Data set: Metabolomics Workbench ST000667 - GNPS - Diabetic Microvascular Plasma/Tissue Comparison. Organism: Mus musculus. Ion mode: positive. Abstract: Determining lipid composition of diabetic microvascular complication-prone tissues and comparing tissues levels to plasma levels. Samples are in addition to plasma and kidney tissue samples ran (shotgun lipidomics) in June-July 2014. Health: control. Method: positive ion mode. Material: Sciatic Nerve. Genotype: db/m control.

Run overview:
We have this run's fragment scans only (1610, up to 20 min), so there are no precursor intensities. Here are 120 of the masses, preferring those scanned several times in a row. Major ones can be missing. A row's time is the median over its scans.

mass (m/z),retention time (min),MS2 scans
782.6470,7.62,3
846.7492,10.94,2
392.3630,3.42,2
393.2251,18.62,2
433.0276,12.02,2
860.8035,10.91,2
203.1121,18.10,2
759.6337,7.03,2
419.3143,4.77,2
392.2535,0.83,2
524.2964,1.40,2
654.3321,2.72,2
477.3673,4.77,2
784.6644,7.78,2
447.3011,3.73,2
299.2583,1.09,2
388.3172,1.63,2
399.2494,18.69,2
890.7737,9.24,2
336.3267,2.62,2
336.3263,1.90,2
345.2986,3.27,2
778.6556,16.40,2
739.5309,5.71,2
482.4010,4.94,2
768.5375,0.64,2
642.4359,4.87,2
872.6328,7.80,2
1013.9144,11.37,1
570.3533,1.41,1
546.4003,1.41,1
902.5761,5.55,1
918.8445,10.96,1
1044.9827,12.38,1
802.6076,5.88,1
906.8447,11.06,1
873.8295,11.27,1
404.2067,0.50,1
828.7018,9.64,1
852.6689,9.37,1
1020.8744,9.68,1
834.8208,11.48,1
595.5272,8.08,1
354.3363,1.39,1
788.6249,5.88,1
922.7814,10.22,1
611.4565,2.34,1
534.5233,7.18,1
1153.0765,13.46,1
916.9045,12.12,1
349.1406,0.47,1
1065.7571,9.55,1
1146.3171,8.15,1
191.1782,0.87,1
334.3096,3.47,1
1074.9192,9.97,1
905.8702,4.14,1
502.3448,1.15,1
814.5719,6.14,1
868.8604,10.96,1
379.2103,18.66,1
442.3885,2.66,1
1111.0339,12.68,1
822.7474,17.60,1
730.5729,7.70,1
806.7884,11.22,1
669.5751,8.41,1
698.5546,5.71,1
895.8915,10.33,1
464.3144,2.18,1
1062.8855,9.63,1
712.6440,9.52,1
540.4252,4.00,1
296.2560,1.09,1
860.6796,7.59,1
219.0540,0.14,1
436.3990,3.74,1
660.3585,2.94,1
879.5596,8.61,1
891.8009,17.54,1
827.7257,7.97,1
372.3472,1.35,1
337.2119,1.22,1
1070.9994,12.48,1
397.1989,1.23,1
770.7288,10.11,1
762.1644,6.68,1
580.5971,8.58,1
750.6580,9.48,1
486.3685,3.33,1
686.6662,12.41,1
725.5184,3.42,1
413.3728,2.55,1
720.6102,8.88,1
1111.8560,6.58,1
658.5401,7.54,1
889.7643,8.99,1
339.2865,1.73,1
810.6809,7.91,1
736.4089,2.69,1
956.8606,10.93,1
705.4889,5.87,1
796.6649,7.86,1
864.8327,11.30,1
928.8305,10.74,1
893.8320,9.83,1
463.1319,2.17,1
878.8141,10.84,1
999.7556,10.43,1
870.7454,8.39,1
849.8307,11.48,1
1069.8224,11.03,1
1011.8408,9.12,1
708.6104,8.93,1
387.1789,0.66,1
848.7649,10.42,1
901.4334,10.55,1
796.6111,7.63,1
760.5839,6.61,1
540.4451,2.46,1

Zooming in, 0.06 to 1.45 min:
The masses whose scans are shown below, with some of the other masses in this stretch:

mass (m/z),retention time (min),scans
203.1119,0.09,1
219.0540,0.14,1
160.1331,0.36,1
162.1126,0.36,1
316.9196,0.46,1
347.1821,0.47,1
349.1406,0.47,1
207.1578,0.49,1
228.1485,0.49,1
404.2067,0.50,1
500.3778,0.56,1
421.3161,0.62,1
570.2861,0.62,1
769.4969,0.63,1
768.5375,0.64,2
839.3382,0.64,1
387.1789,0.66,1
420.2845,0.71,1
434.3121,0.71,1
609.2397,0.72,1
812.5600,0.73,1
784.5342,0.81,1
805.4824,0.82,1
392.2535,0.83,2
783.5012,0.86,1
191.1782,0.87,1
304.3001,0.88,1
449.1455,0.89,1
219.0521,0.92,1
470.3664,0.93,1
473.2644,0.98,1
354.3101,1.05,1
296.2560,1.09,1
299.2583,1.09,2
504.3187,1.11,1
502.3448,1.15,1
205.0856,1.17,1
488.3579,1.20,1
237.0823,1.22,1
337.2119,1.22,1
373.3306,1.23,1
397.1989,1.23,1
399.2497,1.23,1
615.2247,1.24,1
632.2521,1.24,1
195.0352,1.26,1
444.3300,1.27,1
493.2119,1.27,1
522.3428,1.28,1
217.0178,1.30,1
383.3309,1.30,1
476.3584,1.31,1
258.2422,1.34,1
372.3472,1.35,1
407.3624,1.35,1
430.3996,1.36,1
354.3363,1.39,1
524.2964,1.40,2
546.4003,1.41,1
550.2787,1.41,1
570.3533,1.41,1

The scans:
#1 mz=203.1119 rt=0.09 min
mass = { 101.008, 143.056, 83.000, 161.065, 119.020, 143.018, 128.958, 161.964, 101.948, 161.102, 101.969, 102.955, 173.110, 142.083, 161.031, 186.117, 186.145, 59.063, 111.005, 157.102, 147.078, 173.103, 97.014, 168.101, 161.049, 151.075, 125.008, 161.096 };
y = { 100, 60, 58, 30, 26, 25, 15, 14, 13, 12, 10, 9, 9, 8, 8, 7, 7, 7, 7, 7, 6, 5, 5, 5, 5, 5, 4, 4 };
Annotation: Neutral losses: C2H2O to 161.102, C3H6 to 161.065.

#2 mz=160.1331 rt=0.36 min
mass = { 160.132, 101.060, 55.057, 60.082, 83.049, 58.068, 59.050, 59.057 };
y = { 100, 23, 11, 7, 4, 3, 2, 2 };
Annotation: The ion is C8H18NO2+.
Annotated peaks:
- 59.050: C3H7O+
- 60.082: C3H10N+
- 83.049: C5H7O+
- 101.060: C5H9O2+ (loss of C3H9N)
- 160.132: C8H18NO2+ precursor

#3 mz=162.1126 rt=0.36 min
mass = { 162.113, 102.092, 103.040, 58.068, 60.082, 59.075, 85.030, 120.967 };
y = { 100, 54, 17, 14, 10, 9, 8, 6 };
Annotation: The ion is C7H16NO3+.
Annotated peaks:
- 85.030: C4H5O2+
- 102.092: C5H12NO+ (loss of C2H4O2)
- 103.040: C4H7O3+ (loss of C3H9N)
- 162.113: C7H16NO3+ precursor

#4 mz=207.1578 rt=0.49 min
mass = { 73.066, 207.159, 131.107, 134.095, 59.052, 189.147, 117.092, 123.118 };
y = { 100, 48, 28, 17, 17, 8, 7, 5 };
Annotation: Likely formula C10H22O4 ([M+H]+, ion C10H23O4+). Class: Organooxygen compounds.
Candidates for C10H22O4 [M+H]+, with the chance of each:
- COCC(C)OCC(C)OCC(C)O (44%)
- 2-[2-(2-methoxypropoxy)propoxy]propan-1-ol, COC(C)COC(C)COC(C)CO (4%)
- something else (52%)
Annotated peaks:
- 73.066: C4H9O+
- 117.092: C6H13O2+ (loss of C4H10O2)
- 123.118: C9H15+
- 131.107: C7H15O2+ (loss of C3H8O2)
- 207.159: C10H23O4+ precursor

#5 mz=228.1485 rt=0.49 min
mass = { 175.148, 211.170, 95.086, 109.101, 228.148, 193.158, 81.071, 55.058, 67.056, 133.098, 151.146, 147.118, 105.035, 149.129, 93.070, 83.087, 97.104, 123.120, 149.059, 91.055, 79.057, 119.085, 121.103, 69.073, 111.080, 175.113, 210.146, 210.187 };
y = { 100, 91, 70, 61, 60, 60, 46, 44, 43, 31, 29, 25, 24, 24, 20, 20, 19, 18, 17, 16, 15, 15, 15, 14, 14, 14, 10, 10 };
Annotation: Low-mass fragments fit 147.118 C11H15+, 121.103 C9H13+, 95.086 C7H11+, 93.070 C7H9+, 91.055 C7H7+, 83.087 C6H11+, 81.071 C6H9+.

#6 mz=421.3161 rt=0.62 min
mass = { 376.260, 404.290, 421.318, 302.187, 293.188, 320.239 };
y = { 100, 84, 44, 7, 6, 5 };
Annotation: Level 4: C23H40N4O3 | [M+H]+.
Annotated peaks:
- 293.188: C16H25N2O3+
- 376.260: C21H34N3O3+ (loss of C2H7N)
- 404.290: C23H38N3O3+ (loss of NH3)
- 421.318: C23H41N4O3+ precursor

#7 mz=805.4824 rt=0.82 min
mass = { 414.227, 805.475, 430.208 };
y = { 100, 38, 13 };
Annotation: Best ion formula, uncertain: C42H66N6NaO8+. This ion alone may not settle the call.

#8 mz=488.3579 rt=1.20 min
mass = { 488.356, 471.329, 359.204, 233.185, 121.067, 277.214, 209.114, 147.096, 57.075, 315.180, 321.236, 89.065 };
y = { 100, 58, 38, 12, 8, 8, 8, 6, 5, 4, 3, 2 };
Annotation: Likely CC(C)(C)CC(C)(C)c1ccc(OCCOCCOCCOCCOCCOCCO)cc1 (C26H46O7, [M+NH4]+). Class: Benzene and substituted derivatives. A better scan would help confirm this.
Candidates for C26H46O7 [M+NH4]+, with the chance of each:
- CC(C)(C)CC(C)(C)c1ccc(OCCOCCOCCOCCOCCOCCO)cc1 (72%)
- something else (28%)
Annotated peaks:
- 315.180: C16H27O6+
- 359.204: C18H31O7+ from *c1ccc(OCCOCCOCCOCCOCCOCCO)cc1
- 471.329: C26H47O7+ (loss of NH3)
- 488.356: C26H50NO7+ precursor

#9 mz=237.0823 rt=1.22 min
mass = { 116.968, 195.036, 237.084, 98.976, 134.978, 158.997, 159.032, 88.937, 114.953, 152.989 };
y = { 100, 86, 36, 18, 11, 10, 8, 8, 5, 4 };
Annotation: Reads as inorganic or metal-containing ion.

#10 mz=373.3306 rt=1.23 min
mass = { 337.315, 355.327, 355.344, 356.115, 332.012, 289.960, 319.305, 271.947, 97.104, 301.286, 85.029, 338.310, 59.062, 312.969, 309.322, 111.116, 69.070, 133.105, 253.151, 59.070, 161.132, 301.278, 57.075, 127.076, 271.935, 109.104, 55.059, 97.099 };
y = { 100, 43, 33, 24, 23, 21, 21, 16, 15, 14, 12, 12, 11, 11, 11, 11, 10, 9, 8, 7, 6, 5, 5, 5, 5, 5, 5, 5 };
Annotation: Low-mass fragments fit 111.116 C8H15+, 85.029 C4H5O2+, 69.070 C5H9+, 59.062 C2H7N2+.

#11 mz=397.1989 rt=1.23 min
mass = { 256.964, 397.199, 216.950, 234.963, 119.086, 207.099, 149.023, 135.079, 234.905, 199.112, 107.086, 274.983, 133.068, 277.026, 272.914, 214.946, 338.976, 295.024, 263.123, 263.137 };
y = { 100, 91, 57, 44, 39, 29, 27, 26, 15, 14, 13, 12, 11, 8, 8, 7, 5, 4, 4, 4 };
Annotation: Best ion formula, uncertain: C24H29O5+. This ion alone may not settle the call. Much of the strong signal is not assigned to this ion.

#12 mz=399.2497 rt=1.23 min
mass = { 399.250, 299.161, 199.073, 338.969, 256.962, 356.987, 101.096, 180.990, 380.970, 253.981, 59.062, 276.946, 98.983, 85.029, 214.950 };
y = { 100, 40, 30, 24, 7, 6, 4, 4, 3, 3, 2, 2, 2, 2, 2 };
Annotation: Tri(butoxyethyl)phosphate, CCCCOCCOP(=O)(OCCOCCCC)OCCOCCCC or a close isomer (C18H39O7P, [M+H]+). Class: Organic phosphoric acids and derivatives.
Candidates for C18H39O7P [M+H]+, with the chance of each:
- Tri(butoxyethyl)phosphate, CCCCOCCOP(=O)(OCCOCCCC)OCCOCCCC (47%)
- something else (53%)
Annotated peaks:
- 85.029: C4H5O2+
- 98.983: H4O4P+
- 101.096: C6H13O+
- 199.073: C6H16O5P+
- 299.161: C12H28O6P+
- 399.250: C18H40O7P+ precursor

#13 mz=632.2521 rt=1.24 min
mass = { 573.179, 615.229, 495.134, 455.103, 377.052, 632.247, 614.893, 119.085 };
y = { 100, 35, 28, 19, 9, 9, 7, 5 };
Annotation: Formula candidates: C29H46NO10S2+, score 0.10; C35H38NO10+, score 0.08. Neutral losses: NH3 to 615.229, C3H9N to 573.179.

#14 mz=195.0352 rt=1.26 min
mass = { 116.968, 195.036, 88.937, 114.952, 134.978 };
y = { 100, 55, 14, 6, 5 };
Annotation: Reads as inorganic or metal-containing ion.

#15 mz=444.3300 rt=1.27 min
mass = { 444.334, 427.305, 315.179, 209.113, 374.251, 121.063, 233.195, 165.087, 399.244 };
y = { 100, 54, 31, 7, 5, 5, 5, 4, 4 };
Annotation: Likely CC(C)(C)CC(C)(C)c1ccc(OCCOCCOCCOCCOCCO)cc1 (C24H42O6, [M+NH4]+). Class: Benzene and substituted derivatives. A better scan would help confirm this.
Candidates for C24H42O6 [M+NH4]+, with the chance of each:
- CC(C)(C)CC(C)(C)c1ccc(OCCOCCOCCOCCOCCO)cc1 (72%)
- something else (28%)
Annotated peaks:
- 315.179: C16H27O6+ from *c1ccc(OCCOCCOCCOCCOCCO)cc1
- 427.305: C24H43O6+ (loss of NH3)
- 444.334: C24H46NO6+ precursor

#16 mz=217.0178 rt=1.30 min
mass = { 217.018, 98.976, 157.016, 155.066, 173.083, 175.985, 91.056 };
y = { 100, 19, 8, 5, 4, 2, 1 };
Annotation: Reads as metal adduct ion.

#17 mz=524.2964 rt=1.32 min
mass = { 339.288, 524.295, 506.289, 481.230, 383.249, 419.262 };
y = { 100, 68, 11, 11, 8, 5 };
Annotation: Tentatively the lipid LPS 18:1 (C24H46NO9P, [M+H]+).
Annotated peaks:
- 339.288: C21H39O3+
- 506.289: C24H45NO8P+ (loss of H2O)
- 524.295: C24H47NO9P+ precursor

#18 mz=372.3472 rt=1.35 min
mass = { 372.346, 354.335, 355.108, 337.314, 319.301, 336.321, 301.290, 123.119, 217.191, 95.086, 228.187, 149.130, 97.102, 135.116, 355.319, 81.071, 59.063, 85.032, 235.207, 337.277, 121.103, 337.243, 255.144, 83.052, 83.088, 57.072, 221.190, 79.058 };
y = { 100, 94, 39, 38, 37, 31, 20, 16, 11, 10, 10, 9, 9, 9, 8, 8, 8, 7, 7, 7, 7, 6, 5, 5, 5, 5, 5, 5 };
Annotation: Best ion formula, uncertain: C22H46NO3+. A better scan would help confirm this.
Annotated peaks:
- 81.071: C6H9+
- 95.086: C7H11+
- 97.102: C7H13+
- 121.103: C9H13+
- 135.116: C10H15+
- 301.290: C22H37+
- 319.301: C22H39O+ (loss of 2 H2O + NH3)
- 354.335: C22H44NO2+ (loss of H2O)
- 355.319: C22H43O3+ (loss of NH3)
- 372.346: C22H46NO3+ precursor

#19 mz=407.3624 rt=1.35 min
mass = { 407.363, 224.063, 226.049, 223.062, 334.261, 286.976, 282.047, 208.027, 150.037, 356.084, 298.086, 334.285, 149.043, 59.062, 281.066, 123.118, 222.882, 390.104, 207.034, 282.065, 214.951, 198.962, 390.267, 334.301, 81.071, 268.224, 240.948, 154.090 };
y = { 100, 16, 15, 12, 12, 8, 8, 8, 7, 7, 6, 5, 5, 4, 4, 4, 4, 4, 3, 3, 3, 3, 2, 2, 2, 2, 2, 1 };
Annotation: Low-mass fragments fit 123.118 C9H15+, 81.071 C6H9+.

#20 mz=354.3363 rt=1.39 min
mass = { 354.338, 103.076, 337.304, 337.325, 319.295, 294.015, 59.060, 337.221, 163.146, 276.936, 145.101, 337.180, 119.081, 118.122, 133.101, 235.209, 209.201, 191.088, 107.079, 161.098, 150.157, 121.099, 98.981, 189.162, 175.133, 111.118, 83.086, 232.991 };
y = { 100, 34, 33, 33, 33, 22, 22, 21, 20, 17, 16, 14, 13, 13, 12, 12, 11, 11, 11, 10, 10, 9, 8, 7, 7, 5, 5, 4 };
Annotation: Low-mass fragments fit 119.081 C4H11N2O2+, 118.122 C6H16NO+, 111.118 C8H15+, 83.086 C6H11+, 59.060 C2H7N2+.

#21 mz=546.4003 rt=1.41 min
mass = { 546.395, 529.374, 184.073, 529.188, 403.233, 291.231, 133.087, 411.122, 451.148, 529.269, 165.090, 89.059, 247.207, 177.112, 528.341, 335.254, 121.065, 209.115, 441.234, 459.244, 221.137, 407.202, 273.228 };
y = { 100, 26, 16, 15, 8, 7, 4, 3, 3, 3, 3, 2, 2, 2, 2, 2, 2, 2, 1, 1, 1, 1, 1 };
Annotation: Neutral losses: NH3 to 529.374. Low-mass fragments fit 89.059 C4H9O2+.

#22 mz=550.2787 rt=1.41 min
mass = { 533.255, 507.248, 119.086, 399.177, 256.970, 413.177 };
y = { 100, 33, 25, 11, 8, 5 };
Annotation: Neutral losses: NH3 to 533.255. Low-mass fragments fit 119.086 C9H11+.

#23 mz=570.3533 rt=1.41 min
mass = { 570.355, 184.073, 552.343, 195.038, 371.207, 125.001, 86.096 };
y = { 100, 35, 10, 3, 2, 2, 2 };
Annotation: lysophosphatidylcholine; LPC 22:5; C30H52NO7P; [M+H]+. Double-bond position and branching are not determined.
Annotated peaks:
- 86.096: C5H12N+
- 125.001: C2H6O4P+
- 184.073: C5H15NO4P+
- 552.343: C30H51NO6P+ (loss of H2O)
- 570.355: C30H53NO7P+ precursor

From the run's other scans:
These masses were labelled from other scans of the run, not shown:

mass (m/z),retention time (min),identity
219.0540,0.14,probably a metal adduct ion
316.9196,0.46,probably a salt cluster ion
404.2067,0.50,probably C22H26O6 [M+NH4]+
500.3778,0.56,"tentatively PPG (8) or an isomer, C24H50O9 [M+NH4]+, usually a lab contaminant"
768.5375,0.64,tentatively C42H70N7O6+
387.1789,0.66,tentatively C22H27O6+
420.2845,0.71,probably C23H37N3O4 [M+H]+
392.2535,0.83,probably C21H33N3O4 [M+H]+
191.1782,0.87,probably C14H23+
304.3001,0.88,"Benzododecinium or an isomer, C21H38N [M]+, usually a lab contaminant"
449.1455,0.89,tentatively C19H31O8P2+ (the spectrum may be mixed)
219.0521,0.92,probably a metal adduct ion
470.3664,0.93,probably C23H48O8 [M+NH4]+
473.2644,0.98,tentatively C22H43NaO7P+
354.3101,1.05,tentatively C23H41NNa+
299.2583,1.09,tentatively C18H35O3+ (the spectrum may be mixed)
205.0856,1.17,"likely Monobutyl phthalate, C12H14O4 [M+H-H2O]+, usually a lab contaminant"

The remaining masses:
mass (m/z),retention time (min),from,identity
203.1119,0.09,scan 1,unknown
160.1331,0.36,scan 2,C8H18NO2+
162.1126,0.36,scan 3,C7H16NO3+
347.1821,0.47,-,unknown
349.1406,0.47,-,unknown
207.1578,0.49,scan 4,probably C10H22O4 [M+H]+
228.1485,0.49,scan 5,unknown
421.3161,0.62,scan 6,probably C23H40N4O3 [M+H]+
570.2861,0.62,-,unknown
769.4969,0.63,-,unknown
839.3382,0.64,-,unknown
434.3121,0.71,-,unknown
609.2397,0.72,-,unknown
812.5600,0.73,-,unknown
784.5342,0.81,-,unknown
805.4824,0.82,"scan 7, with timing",probably [2M+Na]+ of the molecule that gives 392.2535 (C21H33N3O4)
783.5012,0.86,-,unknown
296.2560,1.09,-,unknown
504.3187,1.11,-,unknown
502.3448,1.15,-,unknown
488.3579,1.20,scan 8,"likely CC(C)(C)CC(C)(C)c1ccc(OCCOCCOCCOCCOCCOCCO)cc1, C26H46O7 [M+NH4]+, usually a lab contaminant"
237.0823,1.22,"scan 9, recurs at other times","probably an inorganic or metal-containing ion (perhaps background, or a peak's tail)"
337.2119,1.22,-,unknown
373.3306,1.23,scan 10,unknown
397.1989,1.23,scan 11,tentatively C24H29O5+ (the spectrum may be mixed)
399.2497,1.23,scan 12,"Tri(butoxyethyl)phosphate or an isomer, C18H39O7P [M+H]+, usually a lab contaminant"
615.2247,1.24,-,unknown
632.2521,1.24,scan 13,unknown
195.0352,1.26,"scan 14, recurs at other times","probably an inorganic or metal-containing ion (perhaps background, or a peak's tail)"
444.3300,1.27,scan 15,"likely CC(C)(C)CC(C)(C)c1ccc(OCCOCCOCCOCCOCCO)cc1, C24H42O6 [M+NH4]+, usually a lab contaminant"
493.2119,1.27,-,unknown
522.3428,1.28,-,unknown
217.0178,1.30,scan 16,probably a metal adduct ion
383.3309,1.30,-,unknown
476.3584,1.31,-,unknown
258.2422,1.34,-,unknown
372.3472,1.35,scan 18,tentatively C22H46NO3+
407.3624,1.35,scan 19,unknown
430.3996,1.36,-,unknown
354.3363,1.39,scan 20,unknown
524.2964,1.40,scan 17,"tentatively LPS 18:1, C24H46NO9P [M+H]+"
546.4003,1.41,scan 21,unknown
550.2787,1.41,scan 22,unknown
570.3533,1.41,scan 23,"LPC 22:5, C30H52NO7P [M+H]+"

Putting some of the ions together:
- At 0.83 min, 2 masses probably come from one molecule, C21H33N3O4: 392.2535 [M+H]+ and 805.4824 [2M+Na]+.